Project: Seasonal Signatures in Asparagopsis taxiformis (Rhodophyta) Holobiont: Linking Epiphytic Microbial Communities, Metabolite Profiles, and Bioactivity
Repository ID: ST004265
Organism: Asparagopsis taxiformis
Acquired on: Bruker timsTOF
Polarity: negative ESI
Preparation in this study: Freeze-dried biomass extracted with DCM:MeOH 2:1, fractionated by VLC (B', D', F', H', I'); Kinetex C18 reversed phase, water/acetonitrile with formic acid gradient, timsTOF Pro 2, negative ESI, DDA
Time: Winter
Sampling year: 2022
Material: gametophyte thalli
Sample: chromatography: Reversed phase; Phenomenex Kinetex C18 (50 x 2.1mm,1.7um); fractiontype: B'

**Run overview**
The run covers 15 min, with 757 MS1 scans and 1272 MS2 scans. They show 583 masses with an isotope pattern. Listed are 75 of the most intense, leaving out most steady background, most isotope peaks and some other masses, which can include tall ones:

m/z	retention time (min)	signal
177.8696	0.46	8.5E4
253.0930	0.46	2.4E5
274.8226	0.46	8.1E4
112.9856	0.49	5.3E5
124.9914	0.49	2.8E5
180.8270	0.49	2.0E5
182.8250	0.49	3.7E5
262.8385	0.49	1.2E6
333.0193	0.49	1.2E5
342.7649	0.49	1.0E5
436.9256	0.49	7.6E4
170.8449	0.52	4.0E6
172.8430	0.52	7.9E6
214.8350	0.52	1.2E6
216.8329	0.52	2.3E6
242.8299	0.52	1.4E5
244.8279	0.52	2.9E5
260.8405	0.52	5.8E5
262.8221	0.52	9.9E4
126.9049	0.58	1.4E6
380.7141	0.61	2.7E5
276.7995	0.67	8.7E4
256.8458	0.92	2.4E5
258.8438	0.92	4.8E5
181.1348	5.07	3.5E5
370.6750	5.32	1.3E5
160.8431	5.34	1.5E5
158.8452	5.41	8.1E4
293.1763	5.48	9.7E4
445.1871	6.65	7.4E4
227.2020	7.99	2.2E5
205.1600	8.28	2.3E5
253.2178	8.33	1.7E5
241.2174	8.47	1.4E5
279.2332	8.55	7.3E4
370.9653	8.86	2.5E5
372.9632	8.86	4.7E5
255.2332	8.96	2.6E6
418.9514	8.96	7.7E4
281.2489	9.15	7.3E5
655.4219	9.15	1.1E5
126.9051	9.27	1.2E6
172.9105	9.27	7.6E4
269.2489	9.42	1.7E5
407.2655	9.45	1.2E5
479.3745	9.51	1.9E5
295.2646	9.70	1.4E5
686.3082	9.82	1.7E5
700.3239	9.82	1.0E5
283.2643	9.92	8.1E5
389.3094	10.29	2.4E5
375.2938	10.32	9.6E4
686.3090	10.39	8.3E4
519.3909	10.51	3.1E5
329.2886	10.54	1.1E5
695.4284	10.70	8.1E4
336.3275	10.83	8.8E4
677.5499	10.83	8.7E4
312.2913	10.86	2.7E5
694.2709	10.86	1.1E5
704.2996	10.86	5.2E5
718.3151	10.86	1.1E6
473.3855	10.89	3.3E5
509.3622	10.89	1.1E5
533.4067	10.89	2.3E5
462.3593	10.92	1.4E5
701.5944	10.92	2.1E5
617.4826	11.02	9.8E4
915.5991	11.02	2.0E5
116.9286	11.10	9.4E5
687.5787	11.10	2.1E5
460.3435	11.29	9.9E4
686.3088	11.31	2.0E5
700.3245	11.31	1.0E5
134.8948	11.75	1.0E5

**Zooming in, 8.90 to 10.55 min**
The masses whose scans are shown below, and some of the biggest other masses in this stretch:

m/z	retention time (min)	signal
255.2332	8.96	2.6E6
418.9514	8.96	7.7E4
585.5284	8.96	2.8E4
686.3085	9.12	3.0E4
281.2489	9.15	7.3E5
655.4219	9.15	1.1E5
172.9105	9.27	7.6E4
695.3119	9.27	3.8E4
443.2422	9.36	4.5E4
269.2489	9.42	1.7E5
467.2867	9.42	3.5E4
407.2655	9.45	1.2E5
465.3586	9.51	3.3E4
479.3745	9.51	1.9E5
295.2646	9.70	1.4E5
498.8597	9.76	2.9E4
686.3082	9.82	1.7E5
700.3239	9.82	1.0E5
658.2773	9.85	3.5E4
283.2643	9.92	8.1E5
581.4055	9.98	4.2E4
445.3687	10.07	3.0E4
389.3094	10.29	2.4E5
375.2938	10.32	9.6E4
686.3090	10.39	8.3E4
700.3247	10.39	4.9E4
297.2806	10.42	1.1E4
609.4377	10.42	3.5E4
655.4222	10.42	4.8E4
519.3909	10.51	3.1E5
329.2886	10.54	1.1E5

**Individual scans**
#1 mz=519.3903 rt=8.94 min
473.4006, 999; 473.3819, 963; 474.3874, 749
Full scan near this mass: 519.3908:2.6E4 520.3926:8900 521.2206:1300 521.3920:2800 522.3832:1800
Composition C28H55O8-; not identified further. This scan alone may not settle the call. Some main peaks are unassigned, so the spectrum may be mixed.

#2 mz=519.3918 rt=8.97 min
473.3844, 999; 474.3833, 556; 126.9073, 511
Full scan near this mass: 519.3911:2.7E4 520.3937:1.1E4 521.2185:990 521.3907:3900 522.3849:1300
Tentative composition C28H55O8-. Some main peaks are unassigned, so the spectrum may be mixed.

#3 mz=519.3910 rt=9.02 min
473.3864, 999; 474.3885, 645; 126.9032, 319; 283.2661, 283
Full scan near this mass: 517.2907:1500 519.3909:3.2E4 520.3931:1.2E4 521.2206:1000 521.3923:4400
Composition C28H55O8-; not identified further. This scan alone may not settle the call.

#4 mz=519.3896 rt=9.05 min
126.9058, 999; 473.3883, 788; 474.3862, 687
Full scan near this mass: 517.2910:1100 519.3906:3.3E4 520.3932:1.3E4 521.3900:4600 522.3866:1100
Composition C28H55O8-; not identified further. This scan alone may not settle the call. Some main peaks are unassigned, so the spectrum may be mixed.

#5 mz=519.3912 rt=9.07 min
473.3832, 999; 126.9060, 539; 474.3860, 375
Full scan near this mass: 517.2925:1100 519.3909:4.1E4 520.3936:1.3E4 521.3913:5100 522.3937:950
Tentative composition C28H55O8-.
Annotated peaks:
473.3832 C27H53O6- (loss of CH2O2)

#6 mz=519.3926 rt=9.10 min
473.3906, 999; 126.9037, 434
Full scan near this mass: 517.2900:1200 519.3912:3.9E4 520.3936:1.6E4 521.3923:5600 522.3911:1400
Composition C28H55O8-; not identified further. This scan alone may not settle the call.

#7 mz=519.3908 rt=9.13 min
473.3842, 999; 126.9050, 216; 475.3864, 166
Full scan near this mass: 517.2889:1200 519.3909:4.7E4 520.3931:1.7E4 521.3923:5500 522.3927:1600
Tentative composition C28H55O8-.
Annotated peaks:
473.3842 C27H53O6- (loss of CH2O2)

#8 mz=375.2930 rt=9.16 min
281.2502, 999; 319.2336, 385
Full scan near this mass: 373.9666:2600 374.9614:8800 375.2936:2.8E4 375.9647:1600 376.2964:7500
Tentative composition C21H43O3S-. This ion alone may not settle the call.

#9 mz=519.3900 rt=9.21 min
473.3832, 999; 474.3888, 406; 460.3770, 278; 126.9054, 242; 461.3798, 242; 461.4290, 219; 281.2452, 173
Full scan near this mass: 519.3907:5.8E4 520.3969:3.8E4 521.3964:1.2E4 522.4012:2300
Tentative composition C28H55O8-.

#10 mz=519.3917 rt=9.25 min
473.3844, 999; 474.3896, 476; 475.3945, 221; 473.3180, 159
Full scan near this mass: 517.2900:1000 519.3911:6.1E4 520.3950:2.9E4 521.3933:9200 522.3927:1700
Composition C28H55O8-; not identified further. This scan alone may not settle the call.
Annotated peaks:
473.3844 C27H53O6- (loss of CH2O2)

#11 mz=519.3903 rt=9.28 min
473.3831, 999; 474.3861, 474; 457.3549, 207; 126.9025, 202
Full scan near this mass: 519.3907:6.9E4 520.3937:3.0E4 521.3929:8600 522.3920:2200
Tentative composition C28H55O8-.
Annotated peaks:
457.3549 C26H49O6- (loss of C2H6O2)
473.3831 C27H53O6- (loss of CH2O2)

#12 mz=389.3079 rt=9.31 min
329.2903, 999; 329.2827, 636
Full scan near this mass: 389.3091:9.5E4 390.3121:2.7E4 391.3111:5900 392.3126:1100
Composition C25H41O3-; not identified further. This scan alone may not settle the call. Some main peaks are unassigned, so the spectrum may be mixed.

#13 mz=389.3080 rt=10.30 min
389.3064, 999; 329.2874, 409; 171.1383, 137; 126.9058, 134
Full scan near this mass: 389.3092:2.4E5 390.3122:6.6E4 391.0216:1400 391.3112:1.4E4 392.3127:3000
Composition C25H41O3-; not identified further. This scan alone may not settle the call.

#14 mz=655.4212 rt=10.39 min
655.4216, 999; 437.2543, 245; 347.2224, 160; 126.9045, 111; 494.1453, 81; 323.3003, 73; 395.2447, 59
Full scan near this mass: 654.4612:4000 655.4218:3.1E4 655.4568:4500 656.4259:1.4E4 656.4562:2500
Ion C39H59O8-, likely [M-H]- of C39H60O8; structure open.
Annotated peaks:
347.2224 C21H31O4-
395.2447 C22H35O6-
437.2543 C24H37O7-
655.4216 C39H59O8- (precursor)
Ranked candidates for C39H60O8 [M-H]-:
CC(C)(C)c1cc(CCC(=O)OCC(CO)(CO)COC(=O)CCc2cc(C(C)(C)C)c(O)c(C(C)(C)C)c2)cc(C(C)(C)C)c1O (0.48)
CC(C)(C)c1cc(CCC(=O)OCOCCCOCOC(=O)CCc2cc(C(C)(C)C)c(O)c(C(C)(C)C)c2)cc(C(C)(C)C)c1O (0.06)
CC(COCOC(=O)CCc1cc(C(C)(C)C)c(O)c(C(C)(C)C)c1)OCOC(=O)CCc1cc(C(C)(C)C)c(O)c(C(C)(C)C)c1 (0.03)
not listed (0.43)

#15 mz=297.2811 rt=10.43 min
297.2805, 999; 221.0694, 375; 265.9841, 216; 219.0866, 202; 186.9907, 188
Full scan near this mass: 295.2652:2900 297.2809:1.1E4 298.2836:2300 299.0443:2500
Composition C19H37O2-; not identified further. This scan alone may not settle the call.

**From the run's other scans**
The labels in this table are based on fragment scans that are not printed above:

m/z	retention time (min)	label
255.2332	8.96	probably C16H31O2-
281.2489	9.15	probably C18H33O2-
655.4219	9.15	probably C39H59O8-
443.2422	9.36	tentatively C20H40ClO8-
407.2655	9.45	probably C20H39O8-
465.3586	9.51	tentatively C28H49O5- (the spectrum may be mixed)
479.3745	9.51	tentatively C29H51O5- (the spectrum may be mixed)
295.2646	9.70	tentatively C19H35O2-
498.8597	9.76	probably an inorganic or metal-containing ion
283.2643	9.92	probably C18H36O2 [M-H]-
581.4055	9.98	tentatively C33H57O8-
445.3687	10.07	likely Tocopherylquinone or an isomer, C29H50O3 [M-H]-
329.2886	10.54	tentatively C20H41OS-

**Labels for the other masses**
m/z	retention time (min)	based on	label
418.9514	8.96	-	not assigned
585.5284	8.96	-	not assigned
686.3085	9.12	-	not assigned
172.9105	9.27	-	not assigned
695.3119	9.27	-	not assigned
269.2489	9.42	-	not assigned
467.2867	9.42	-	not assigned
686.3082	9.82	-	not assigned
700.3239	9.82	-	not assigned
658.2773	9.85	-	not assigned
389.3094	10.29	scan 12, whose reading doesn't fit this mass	not assigned
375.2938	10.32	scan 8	tentatively C21H43O3S-
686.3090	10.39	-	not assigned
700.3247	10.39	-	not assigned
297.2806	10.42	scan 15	probably C19H37O2-
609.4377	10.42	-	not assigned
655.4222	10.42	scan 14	probably C39H60O8 [M-H]-
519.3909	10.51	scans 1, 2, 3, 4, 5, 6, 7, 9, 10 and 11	probably C28H55O8- (the spectrum may be mixed)